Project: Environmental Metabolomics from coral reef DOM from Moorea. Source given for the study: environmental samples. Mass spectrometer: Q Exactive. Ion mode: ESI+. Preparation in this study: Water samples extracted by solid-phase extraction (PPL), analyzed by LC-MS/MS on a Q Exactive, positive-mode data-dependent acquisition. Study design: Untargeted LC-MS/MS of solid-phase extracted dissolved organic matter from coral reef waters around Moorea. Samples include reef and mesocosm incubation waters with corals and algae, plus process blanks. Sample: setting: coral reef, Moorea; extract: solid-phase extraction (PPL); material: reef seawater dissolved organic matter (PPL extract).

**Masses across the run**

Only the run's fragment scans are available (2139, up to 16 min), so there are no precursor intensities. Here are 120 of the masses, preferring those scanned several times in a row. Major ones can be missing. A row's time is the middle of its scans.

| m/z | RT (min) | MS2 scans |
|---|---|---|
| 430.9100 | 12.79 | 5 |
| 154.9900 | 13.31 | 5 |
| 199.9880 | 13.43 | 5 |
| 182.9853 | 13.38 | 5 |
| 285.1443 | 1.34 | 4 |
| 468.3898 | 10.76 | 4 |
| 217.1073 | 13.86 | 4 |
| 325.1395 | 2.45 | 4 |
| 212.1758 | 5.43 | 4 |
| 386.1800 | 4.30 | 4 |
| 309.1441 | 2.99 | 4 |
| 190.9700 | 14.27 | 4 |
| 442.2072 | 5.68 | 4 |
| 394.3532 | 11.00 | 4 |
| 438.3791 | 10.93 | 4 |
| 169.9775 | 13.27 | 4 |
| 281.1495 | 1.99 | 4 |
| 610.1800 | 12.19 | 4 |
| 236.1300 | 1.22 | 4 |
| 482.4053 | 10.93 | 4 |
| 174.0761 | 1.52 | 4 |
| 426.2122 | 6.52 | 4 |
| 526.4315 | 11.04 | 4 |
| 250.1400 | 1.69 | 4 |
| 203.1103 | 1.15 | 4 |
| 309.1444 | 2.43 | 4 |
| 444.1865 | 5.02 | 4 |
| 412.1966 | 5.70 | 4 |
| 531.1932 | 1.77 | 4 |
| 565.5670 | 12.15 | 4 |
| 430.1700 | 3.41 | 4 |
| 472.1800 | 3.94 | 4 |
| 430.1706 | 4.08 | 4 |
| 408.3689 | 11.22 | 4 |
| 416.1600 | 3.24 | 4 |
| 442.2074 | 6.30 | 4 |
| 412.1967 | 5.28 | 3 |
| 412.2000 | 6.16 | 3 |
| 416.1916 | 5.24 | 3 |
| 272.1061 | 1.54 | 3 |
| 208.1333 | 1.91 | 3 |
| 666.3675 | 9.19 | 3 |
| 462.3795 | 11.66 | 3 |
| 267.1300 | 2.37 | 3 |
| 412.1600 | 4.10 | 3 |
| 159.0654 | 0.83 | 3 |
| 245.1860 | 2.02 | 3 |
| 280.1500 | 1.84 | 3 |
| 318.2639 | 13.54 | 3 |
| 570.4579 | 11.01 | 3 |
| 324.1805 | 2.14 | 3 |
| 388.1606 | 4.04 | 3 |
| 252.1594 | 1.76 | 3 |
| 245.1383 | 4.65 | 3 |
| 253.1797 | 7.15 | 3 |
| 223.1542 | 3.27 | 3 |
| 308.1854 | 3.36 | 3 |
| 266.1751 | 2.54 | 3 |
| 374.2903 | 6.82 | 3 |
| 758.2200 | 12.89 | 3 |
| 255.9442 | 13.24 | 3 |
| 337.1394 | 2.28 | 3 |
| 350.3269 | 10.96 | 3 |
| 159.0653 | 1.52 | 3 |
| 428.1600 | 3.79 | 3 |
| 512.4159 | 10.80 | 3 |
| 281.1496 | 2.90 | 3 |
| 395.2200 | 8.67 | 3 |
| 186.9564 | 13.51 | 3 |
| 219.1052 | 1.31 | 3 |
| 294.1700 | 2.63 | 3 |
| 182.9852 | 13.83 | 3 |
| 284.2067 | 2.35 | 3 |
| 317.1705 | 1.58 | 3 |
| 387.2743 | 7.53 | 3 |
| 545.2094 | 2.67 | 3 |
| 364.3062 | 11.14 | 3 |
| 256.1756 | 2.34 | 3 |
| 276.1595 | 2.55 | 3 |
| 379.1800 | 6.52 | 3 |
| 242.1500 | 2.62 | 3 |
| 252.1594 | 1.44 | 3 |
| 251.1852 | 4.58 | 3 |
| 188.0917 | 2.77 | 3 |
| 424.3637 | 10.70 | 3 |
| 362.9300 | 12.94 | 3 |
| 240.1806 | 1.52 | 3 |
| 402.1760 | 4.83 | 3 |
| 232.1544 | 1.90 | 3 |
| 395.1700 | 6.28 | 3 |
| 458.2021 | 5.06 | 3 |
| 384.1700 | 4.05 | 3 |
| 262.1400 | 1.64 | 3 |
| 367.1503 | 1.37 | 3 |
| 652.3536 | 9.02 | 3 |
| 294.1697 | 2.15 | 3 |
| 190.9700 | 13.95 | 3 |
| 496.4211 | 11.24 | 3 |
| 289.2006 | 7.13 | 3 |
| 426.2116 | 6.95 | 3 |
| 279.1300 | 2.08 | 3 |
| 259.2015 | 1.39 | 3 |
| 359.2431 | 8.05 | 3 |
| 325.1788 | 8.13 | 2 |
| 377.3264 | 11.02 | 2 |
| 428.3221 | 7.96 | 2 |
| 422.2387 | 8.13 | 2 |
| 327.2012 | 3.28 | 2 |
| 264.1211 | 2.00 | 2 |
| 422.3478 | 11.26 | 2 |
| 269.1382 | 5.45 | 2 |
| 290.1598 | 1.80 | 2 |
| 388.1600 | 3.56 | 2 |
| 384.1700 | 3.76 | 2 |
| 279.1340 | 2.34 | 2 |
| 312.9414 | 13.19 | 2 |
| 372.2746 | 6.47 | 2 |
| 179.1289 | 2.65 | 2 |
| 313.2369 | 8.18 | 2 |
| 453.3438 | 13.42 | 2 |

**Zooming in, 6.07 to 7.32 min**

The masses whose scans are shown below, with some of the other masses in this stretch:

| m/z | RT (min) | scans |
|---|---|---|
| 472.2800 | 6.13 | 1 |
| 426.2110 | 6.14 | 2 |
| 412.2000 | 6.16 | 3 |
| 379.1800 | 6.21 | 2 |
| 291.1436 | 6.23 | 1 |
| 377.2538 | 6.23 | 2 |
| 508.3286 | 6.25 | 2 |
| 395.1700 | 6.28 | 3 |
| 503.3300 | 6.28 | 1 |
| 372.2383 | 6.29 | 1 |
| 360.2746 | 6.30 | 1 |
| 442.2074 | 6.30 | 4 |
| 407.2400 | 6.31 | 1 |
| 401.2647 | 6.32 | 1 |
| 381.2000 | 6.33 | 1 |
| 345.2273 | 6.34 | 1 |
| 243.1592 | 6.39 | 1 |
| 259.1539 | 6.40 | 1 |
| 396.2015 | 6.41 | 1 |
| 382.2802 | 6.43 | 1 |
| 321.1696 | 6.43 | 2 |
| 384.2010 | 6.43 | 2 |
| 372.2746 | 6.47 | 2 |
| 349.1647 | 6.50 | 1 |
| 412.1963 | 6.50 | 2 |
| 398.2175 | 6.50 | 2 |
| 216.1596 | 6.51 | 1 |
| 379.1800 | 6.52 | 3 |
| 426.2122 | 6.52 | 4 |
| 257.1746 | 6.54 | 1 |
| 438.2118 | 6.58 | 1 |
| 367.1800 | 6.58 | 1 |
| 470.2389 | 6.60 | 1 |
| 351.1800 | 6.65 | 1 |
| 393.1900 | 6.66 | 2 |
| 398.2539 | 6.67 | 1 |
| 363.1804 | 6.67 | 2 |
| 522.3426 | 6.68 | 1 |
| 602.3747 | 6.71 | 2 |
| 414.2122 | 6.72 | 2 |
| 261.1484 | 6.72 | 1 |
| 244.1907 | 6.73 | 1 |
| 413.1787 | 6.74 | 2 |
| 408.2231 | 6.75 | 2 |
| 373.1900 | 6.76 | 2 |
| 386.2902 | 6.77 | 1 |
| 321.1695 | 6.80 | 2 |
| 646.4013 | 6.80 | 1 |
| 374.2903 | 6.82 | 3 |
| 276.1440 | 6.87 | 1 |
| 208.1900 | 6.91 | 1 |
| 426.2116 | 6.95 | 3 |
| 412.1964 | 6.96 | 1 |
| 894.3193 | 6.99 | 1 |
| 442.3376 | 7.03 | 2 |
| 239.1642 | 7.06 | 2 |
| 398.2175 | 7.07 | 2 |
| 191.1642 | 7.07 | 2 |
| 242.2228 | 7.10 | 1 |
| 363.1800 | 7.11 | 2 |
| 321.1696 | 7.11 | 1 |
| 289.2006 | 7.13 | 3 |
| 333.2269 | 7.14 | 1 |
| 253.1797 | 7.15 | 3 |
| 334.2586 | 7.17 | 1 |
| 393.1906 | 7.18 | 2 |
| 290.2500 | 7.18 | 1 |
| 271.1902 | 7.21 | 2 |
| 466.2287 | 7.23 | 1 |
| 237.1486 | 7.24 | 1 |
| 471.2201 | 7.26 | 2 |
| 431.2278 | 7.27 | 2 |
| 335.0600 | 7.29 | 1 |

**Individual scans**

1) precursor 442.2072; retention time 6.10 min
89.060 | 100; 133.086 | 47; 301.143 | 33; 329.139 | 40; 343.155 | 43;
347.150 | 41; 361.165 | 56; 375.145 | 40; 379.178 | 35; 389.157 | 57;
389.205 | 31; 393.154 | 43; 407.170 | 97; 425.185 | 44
Composition C21H32NO9+; not identified further.
Peaks: m/z 89.060 C4H9O2+; m/z 133.086 C6H13O3+; m/z 301.143 C18H21O4+; m/z 329.139 C19H21O5+; m/z 343.155 C20H23O5+; m/z 347.150 C19H23O6+; m/z 361.165 C20H25O6+; m/z 375.145 C20H23O7+; m/z 389.205 C18H31NO8+•; m/z 393.154 C20H25O8+; m/z 407.170 C21H27O8+

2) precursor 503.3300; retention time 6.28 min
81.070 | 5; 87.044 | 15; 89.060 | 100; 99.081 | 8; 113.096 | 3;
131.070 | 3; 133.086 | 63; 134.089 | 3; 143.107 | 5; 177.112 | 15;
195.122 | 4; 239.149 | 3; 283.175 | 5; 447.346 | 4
Small ions: 133.086 C6H13O3+, 99.081 C6H11O+, 89.060 C4H9O2+, 87.044 C4H7O2+, 81.070 C6H9+. Often a marker: 133.086 (polyethylene glycol unit), 89.060 (polyethylene glycol unit); isomers are possible.

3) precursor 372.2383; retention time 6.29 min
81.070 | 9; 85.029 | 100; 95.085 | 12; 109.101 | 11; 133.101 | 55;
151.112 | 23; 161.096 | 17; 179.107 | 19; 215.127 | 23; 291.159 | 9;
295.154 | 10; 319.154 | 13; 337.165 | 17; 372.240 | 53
[M+H]+ of CAR 12:2;O2, C19H33NO6 (rule-based lipid annotation). Only the carbons, unsaturation and extra oxygens of the chain are known.
Peaks: m/z 81.070 C6H9+; m/z 85.029 C4H5O2+; m/z 95.085 C7H11+; m/z 109.101 C8H13+; m/z 133.101 C10H13+; m/z 151.112 C10H15O+; m/z 161.096 C11H13O+; m/z 179.107 C11H15O2+; m/z 215.127 C11H19O4+; m/z 291.159 C17H23O4+; m/z 295.154 C16H23O5+; m/z 372.240 precursor

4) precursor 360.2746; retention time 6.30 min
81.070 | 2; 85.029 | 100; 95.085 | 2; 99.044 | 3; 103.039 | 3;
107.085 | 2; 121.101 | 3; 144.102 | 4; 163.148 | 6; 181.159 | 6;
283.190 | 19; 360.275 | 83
CAR 12:0;O, C19H37NO5, [M+H]+; acylcarnitine by its class-specific fragments.
Peaks: m/z 85.029 C4H5O2+; m/z 163.148 C12H19+; m/z 181.159 C12H21O+; m/z 283.190 C16H27O4+; m/z 360.275 precursor

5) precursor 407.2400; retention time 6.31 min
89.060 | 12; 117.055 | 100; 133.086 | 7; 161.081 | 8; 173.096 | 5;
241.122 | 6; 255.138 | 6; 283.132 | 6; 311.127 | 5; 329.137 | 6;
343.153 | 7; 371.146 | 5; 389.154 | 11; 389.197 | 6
Tentative composition C21H36NaO6+. This spectrum alone may not be enough to confirm it.
Peaks: m/z 117.055 C5H9O3+; m/z 161.081 C7H13O4+; m/z 173.096 C12H13O+

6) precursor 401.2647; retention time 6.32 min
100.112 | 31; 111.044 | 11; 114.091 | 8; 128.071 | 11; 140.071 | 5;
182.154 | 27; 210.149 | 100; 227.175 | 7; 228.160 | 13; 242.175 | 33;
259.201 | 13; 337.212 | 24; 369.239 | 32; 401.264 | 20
Ion C20H37N2O6+, likely [M+H]+ of C20H36N2O6; structure open. Likely class: Fatty Acyls.
Peaks: m/z 100.112 C6H14N+; m/z 111.044 C6H7O2+; m/z 114.091 C6H12NO+; m/z 128.071 C6H10NO2+; m/z 140.071 C7H10NO2+; m/z 182.154 C11H20NO+; m/z 210.149 C12H20NO2+; m/z 227.175 C12H23N2O2+; m/z 228.160 C12H22NO3+; m/z 242.175 C13H24NO3+; m/z 259.201 C13H27N2O3+; m/z 337.212 C18H29N2O4+; m/z 369.239 C19H33N2O5+; m/z 401.264 precursor
Chance of each structure for C20H36N2O6 [M+H]+: COC(=O)CCCCC(=O)NCCCCCCNC(=O)CCCCC(=O)OC 24%; O=C(O)CCCCCC(=O)NCCCCCCNC(=O)CCCCCC(=O)O 3%; other 73%

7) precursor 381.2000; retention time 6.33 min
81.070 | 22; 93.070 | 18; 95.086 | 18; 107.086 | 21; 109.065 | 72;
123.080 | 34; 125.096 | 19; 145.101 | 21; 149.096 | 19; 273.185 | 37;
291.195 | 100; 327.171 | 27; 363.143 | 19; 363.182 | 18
Small ions: 149.096 C10H13O+, 145.101 C11H13+, 125.096 C8H13O+, 123.080 C8H11O+, 109.065 C7H9O+, 107.086 C8H11+, 95.086 C7H11+, 93.070 C7H9+, 81.070 C6H9+.

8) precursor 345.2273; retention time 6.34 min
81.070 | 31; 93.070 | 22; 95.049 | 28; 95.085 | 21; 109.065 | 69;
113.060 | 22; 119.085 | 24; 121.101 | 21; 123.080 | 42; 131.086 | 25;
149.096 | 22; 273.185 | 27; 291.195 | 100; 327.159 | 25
Ion C18H33O6+, likely [M+H]+ of C18H32O6; structure open.
Peaks: m/z 81.070 C6H9+; m/z 93.070 C7H9+; m/z 95.049 C6H7O+; m/z 95.085 C7H11+; m/z 109.065 C7H9O+; m/z 113.060 C6H9O2+; m/z 119.085 C9H11+; m/z 121.101 C9H13+; m/z 123.080 C8H11O+; m/z 131.086 C10H11+; m/z 149.096 C10H13O+; m/z 273.185 C18H25O2+; m/z 291.195 C18H27O3+
Chance of each structure for C18H32O6 [M+H]+: delta14-9-PhytoF, CCC(O)C=CC(O)C1CC(O)C(CCCCCCCC(=O)O)O1 8%; FA 18:2+4O, CCC(O)C1CC(O)C(C=CC(O)CCCCCCCC(=O)O)O1 5%; delta14-10-PhytoF, CCC(O)C=CC1OC(C(O)CCCCCCCC(=O)O)CC1O 4%; other 83%

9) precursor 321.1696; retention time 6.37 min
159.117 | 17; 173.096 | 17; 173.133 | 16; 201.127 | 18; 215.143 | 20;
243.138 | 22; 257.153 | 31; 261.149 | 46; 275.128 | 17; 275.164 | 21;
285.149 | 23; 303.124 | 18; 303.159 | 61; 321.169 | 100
Composition C18H25O5+; not identified further.
Peaks: m/z 159.117 C12H15+; m/z 173.096 C12H13O+; m/z 173.133 C13H17+; m/z 201.127 C14H17O+; m/z 215.143 C15H19O+; m/z 243.138 C16H19O2+; m/z 257.153 C17H21O2+; m/z 261.149 C16H21O3+; m/z 275.128 C16H19O4+; m/z 275.164 C17H23O3+; m/z 285.149 C18H21O3+; m/z 303.159 C18H23O4+; m/z 321.169 precursor

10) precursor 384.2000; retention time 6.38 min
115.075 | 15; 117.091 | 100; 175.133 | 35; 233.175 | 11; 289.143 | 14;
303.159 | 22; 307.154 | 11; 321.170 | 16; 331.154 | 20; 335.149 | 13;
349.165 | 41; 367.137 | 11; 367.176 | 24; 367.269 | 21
Ion C19H30NO7+, likely [M+NH4]+ of C19H26O7; structure open.
Peaks: m/z 115.075 C6H11O2+; m/z 117.091 C6H13O2+; m/z 175.133 C9H19O3+; m/z 233.175 C12H25O4+; m/z 289.143 C17H21O4+; m/z 303.159 C18H23O4+; m/z 307.154 C17H23O5+; m/z 321.170 C18H25O5+; m/z 331.154 C19H23O5+; m/z 335.149 C18H23O6+; m/z 349.165 C19H25O6+; m/z 367.176 C19H27O7+

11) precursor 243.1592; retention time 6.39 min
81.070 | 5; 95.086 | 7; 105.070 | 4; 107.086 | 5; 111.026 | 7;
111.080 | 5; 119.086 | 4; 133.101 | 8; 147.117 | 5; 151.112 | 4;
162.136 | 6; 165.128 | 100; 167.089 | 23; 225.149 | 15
Ion C13H23O4+, likely [M+H]+ of C13H22O4; structure open.
Peaks: m/z 81.070 C6H9+; m/z 95.086 C7H11+; m/z 107.086 C8H11+; m/z 111.080 C7H11O+; m/z 119.086 C9H11+; m/z 133.101 C10H13+; m/z 147.117 C11H15+; m/z 151.112 C10H15O+; m/z 165.128 C11H17O+; m/z 225.149 C13H21O3+

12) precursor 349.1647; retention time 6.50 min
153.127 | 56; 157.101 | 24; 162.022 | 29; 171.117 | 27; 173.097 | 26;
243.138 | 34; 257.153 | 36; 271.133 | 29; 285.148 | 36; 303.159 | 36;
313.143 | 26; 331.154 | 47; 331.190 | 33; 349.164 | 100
Composition C19H25O6+; not identified further.
Peaks: m/z 153.127 C10H17O+; m/z 157.101 C12H13+; m/z 171.117 C13H15+; m/z 173.097 C12H13O+; m/z 243.138 C16H19O2+; m/z 257.153 C17H21O2+; m/z 271.133 C17H19O3+; m/z 285.148 C18H21O3+; m/z 303.159 C18H23O4+; m/z 313.143 C19H21O4+; m/z 331.154 C19H23O5+; m/z 349.164 precursor

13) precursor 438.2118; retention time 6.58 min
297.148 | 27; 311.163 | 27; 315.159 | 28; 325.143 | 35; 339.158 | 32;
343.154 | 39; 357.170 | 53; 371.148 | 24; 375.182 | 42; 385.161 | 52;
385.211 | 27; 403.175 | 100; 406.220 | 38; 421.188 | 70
Composition C22H32NO8+; not identified further.
Peaks: m/z 297.148 C19H21O3+; m/z 311.163 C20H23O3+; m/z 315.159 C19H23O4+; m/z 325.143 C20H21O4+; m/z 339.158 C21H23O4+; m/z 343.154 C20H23O5+; m/z 357.170 C21H25O5+; m/z 371.148 C21H23O6+; m/z 385.211 C19H31NO7+•; m/z 403.175 C22H27O7+

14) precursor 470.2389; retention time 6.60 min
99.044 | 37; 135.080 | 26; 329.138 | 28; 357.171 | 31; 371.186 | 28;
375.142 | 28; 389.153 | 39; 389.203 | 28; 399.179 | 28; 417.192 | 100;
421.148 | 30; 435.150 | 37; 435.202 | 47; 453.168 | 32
Composition C23H36NO9+; not identified further.
Peaks: m/z 99.044 C5H7O2+; m/z 135.080 C9H11O+; m/z 371.186 C22H27O5+; m/z 389.203 C18H31NO8+•; m/z 399.179 C23H27O6+; m/z 417.192 C23H29O7+; m/z 435.202 C23H31O8+

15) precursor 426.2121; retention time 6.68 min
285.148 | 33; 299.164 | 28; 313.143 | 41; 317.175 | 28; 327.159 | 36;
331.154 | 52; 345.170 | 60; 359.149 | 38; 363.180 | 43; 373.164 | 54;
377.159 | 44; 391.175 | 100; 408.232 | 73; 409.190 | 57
Composition C21H32NO8+; not identified further.
Peaks: m/z 285.148 C18H21O3+; m/z 299.164 C19H23O3+; m/z 313.143 C19H21O4+; m/z 317.175 C19H25O4+; m/z 327.159 C20H23O4+; m/z 331.154 C19H23O5+; m/z 345.170 C20H25O5+; m/z 359.149 C20H23O6+; m/z 363.180 C20H27O6+; m/z 373.164 C21H25O6+; m/z 377.159 C20H25O7+; m/z 391.175 C21H27O7+

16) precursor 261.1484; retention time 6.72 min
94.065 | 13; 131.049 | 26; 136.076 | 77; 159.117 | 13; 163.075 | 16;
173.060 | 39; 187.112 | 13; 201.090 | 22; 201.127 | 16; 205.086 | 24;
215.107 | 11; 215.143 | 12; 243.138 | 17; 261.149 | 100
Composition C16H21O3+; not identified further.
Peaks: m/z 131.049 C9H7O+; m/z 159.117 C12H15+; m/z 163.075 C10H11O2+; m/z 173.060 C11H9O2+; m/z 187.112 C13H15O+; m/z 201.090 C13H13O2+; m/z 201.127 C14H17O+; m/z 205.086 C12H13O3+; m/z 215.107 C14H15O2+; m/z 215.143 C15H19O+; m/z 243.138 C16H19O2+; m/z 261.149 precursor

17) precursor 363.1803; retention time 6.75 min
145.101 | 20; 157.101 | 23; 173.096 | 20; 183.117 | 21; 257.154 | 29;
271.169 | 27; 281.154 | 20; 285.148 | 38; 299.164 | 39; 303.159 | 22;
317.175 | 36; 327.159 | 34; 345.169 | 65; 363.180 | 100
Composition C20H27O6+; not identified further.
Peaks: m/z 145.101 C11H13+; m/z 157.101 C12H13+; m/z 173.096 C12H13O+; m/z 183.117 C14H15+; m/z 257.154 C17H21O2+; m/z 271.169 C18H23O2+; m/z 281.154 C19H21O2+; m/z 285.148 C18H21O3+; m/z 299.164 C19H23O3+; m/z 303.159 C18H23O4+; m/z 317.175 C19H25O4+; m/z 327.159 C20H23O4+; m/z 345.169 C20H25O5+; m/z 363.180 precursor

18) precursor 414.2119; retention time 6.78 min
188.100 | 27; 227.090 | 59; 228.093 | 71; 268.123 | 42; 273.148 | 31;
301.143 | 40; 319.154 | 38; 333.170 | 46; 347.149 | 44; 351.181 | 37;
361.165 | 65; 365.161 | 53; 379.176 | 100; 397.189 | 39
Ion C20H32NO8+, likely [M+NH4]+ of C20H28O8; structure open.
Peaks: m/z 273.148 C17H21O3+; m/z 301.143 C18H21O4+; m/z 319.154 C18H23O5+; m/z 333.170 C19H25O5+; m/z 347.149 C19H23O6+; m/z 351.181 C19H27O6+; m/z 361.165 C20H25O6+; m/z 365.161 C19H25O7+; m/z 379.176 C20H27O7+

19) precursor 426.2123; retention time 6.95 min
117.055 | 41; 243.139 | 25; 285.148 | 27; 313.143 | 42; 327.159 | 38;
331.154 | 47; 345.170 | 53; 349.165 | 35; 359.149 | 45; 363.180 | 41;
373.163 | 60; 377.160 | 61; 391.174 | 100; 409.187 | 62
Ion C21H32NO8+, likely [M+NH4]+ of C21H28O8; structure open.
Peaks: m/z 117.055 C5H9O3+; m/z 243.139 C16H19O2+; m/z 285.148 C18H21O3+; m/z 313.143 C19H21O4+; m/z 327.159 C20H23O4+; m/z 331.154 C19H23O5+; m/z 345.170 C20H25O5+; m/z 349.165 C19H25O6+; m/z 359.149 C20H23O6+; m/z 363.180 C20H27O6+; m/z 377.160 C20H25O7+; m/z 391.174 C21H27O7+; m/z 409.187 C21H29O8+

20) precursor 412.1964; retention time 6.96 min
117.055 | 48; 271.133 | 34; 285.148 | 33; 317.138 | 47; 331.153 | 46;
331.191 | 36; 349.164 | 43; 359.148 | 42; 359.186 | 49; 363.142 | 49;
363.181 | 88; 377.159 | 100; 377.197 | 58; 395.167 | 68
Ion C20H30NO8+, likely [M+NH4]+ of C20H26O8; structure open.
Peaks: m/z 117.055 C5H9O3+; m/z 271.133 C17H19O3+; m/z 285.148 C18H21O3+; m/z 317.138 C18H21O5+; m/z 331.153 C19H23O5+; m/z 349.164 C19H25O6+; m/z 359.148 C20H23O6+; m/z 377.159 C20H25O7+

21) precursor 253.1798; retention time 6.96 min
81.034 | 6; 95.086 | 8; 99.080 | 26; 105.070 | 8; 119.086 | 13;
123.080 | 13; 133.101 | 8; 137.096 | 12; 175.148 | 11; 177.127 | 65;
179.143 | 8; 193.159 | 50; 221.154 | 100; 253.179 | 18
Composition C15H25O3+; not identified further. Likely class: Fatty Acyls.
Peaks: m/z 81.034 C5H5O+; m/z 95.086 C7H11+; m/z 99.080 C6H11O+; m/z 105.070 C8H9+; m/z 119.086 C9H11+; m/z 123.080 C8H11O+; m/z 133.101 C10H13+; m/z 137.096 C9H13O+; m/z 175.148 C13H19+; m/z 177.127 C12H17O+; m/z 179.143 C12H19O+; m/z 193.159 C13H21O+; m/z 221.154 C14H21O2+; m/z 253.179 precursor

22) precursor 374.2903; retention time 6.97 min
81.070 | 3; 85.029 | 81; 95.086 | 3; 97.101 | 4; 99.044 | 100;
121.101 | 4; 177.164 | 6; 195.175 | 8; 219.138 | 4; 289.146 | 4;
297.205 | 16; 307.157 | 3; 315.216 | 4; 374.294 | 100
Lipid: CAR 13:0;O (C20H39NO5, [M+H]+).
Peaks: m/z 85.029 C4H5O2+; m/z 99.044 C5H7O2+; m/z 121.101 C9H13+; m/z 177.164 C13H21+; m/z 195.175 C13H23O+; m/z 297.205 C17H29O4+; m/z 315.216 C17H31O5+; m/z 374.294 precursor

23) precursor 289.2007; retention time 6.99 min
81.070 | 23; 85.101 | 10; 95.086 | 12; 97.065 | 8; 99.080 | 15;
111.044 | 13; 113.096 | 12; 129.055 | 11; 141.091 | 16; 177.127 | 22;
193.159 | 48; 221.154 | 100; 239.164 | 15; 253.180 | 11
Ion C15H29O5+, likely [M+H]+ of C15H28O5; structure open.
Peaks: m/z 81.070 C6H9+; m/z 85.101 C6H13+; m/z 95.086 C7H11+; m/z 97.065 C6H9O+; m/z 99.080 C6H11O+; m/z 111.044 C6H7O2+; m/z 113.096 C7H13O+; m/z 129.055 C6H9O3+; m/z 141.091 C8H13O2+; m/z 177.127 C12H17O+; m/z 193.159 C13H21O+; m/z 221.154 C14H21O2+; m/z 239.164 C14H23O3+; m/z 253.180 C15H25O3+

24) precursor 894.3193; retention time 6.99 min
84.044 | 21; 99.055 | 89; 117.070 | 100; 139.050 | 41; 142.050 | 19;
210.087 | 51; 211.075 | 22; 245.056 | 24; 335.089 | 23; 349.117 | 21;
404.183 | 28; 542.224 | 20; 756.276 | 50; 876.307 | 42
Tentative composition C41H49ClN9O12+.
Peaks: m/z 84.044 C4H6NO+; m/z 99.055 C4H7N2O+; m/z 117.070 C9H9+; m/z 142.050 C6H8NO3+; m/z 876.307 C41H47ClN9O11+
Chance of each structure: CN1CC(=O)NC(Cc2cn(C(N)=O)c3cc(Cl)ccc23)C(=O)NCC(=O)NCC(O)CC(=O)NC(C(O)C(O)CC=Cc2ccccc2)C(O)C(=O)NC2CC(=O)NC2=CC1=O as [M+H]+ 18%; Microsclerodermin C, CN1CC(=O)NC(Cc2cn(C(N)=O)c3cc(Cl)ccc23)C(=O)NCC(=O)NCC(O)CC(=O)NC(C(O)C(O)CC=Cc2ccccc2)C(O)C(=O)NC2CC(=O)NC2(O)CC1=O as [M+H-H2O]+ 4%; other 78%

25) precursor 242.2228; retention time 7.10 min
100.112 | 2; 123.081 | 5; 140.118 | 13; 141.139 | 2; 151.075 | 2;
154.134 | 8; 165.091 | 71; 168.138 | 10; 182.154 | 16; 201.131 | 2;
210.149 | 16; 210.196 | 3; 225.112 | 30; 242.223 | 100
Composition C13H28N3O+; not identified further. A better scan would help confirm this.

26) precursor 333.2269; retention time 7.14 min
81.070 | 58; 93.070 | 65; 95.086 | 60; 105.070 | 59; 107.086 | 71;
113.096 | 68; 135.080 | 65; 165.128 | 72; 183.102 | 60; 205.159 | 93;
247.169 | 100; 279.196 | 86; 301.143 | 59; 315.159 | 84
Ion C17H33O6+, likely [M+H]+ of C17H32O6; structure open.
Peaks: m/z 81.070 C6H9+; m/z 93.070 C7H9+; m/z 95.086 C7H11+; m/z 105.070 C8H9+; m/z 107.086 C8H11+; m/z 113.096 C7H13O+; m/z 135.080 C9H11O+; m/z 165.128 C11H17O+; m/z 183.102 C10H15O3+; m/z 205.159 C14H21O+; m/z 247.169 C16H23O2+; m/z 279.196 C17H27O3+

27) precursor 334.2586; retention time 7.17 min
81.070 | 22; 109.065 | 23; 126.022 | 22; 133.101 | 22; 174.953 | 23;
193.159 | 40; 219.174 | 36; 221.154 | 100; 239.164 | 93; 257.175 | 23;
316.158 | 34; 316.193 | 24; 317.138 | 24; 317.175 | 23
Ion C17H36NO5+, likely [M+NH4]+ of C17H32O5; structure open.
Peaks: m/z 81.070 C6H9+; m/z 109.065 C7H9O+; m/z 133.101 C10H13+; m/z 219.174 C15H23O+; m/z 221.154 C14H21O2+; m/z 239.164 C14H23O3+; m/z 257.175 C14H25O4+

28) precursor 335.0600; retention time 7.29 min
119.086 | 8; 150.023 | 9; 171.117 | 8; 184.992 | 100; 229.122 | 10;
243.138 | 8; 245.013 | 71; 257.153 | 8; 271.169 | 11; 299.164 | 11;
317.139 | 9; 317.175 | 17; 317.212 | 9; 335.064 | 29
Formula candidates: C18H17Cl2O2+ 0.35. Small ions: 119.086 C9H11+.

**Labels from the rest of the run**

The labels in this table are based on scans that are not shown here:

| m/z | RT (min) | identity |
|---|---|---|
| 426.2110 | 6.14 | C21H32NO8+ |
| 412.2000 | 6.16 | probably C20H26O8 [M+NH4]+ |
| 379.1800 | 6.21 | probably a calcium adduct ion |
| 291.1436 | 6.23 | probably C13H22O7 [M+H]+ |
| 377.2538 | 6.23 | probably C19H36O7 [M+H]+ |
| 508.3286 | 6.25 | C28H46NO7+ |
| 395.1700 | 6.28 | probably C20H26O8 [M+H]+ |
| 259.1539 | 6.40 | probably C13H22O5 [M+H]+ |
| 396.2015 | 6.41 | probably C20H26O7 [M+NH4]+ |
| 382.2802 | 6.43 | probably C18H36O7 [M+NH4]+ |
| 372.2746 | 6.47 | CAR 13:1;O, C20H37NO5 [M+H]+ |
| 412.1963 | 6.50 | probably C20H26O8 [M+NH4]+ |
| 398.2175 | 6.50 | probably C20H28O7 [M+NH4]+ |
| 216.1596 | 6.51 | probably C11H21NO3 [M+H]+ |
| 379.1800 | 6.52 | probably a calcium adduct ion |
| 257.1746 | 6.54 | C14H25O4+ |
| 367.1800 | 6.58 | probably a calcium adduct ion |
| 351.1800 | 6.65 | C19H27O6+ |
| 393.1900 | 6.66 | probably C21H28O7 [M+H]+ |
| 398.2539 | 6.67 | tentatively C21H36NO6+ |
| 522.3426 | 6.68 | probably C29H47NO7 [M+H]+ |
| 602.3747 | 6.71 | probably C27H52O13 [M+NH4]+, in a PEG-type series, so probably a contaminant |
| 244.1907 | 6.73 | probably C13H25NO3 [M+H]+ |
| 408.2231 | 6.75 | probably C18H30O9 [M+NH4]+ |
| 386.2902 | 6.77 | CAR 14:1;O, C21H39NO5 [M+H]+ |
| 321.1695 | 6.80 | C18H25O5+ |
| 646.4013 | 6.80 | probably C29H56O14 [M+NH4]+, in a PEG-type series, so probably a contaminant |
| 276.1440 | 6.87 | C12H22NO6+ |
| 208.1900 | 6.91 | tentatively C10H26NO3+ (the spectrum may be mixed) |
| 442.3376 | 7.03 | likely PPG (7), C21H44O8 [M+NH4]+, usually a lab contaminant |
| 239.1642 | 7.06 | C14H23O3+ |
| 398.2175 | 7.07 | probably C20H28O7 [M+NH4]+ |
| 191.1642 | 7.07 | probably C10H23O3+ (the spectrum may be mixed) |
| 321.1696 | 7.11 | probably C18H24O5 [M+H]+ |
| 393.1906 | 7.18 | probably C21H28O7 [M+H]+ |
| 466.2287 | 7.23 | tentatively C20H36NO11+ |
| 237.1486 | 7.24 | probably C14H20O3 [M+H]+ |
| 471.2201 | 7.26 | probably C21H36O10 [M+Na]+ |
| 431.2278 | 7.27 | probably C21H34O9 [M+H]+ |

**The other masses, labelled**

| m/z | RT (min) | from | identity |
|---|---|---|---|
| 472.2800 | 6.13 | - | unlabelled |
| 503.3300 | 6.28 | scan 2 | unlabelled |
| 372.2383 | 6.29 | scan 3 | CAR 12:2;O2, C19H33NO6 [M+H]+ |
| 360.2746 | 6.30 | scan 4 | CAR 12:0;O, C19H37NO5 [M+H]+ |
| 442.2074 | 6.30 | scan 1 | C21H32NO9+ |
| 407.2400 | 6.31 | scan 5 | tentatively C21H36NaO6+ |
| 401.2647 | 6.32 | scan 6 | probably C20H36N2O6 [M+H]+ |
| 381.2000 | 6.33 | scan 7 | unlabelled |
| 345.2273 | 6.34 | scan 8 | probably C18H32O6 [M+H]+ |
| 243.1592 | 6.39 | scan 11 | probably C13H22O4 [M+H]+ |
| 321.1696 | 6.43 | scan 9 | C18H25O5+ |
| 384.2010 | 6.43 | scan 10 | probably C19H26O7 [M+NH4]+ |
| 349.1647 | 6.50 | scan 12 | C19H25O6+ |
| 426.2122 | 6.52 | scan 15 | C21H32NO8+ |
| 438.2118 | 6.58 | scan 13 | C22H32NO8+ |
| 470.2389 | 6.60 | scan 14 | C23H36NO9+ |
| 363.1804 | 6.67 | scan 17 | C20H27O6+ |
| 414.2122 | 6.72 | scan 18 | probably C20H28O8 [M+NH4]+ |
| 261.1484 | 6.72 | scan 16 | C16H21O3+ |
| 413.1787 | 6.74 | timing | probably [M+Na]+ of the molecule that gives 408.2231 (C18H30O9) |
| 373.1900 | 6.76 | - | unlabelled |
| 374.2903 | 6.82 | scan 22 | CAR 13:0;O, C20H39NO5 [M+H]+ |
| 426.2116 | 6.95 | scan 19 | probably C21H28O8 [M+NH4]+ |
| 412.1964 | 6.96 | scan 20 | probably C20H26O8 [M+NH4]+ |
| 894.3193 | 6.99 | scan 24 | tentatively C41H49ClN9O12+ |
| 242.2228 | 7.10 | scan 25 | probably C13H28N3O+ |
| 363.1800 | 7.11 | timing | probably [M+H-H2O]+ of the molecule that gives 398.2175 (C20H28O7) |
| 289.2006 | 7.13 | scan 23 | probably C15H28O5 [M+H]+ |
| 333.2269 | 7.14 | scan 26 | probably C17H32O6 [M+H]+ |
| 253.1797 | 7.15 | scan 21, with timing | probably [M+H-2H2O]+ of the molecule that gives 289.2006 (C15H28O5) |
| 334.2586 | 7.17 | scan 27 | probably C17H32O5 [M+NH4]+ |
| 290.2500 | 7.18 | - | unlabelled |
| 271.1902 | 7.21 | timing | probably [M+H-H2O]+ of the molecule that gives 289.2006 (C15H28O5) |
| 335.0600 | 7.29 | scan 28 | unlabelled |

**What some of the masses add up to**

- At 6.75 min, 2 masses probably come from one molecule, C18H30O9: 408.2231 [M+NH4]+ and 413.1787 [M+Na]+.
- At 7.07 min, 2 masses probably come from one molecule, C20H28O7: 398.2175 [M+NH4]+ and 363.1800 [M+H-H2O]+.
- At 7.13 min, 3 masses probably come from one molecule, C15H28O5: 289.2006 [M+H]+, 271.1902 [M+H-H2O]+ and 253.1797 [M+H-2H2O]+.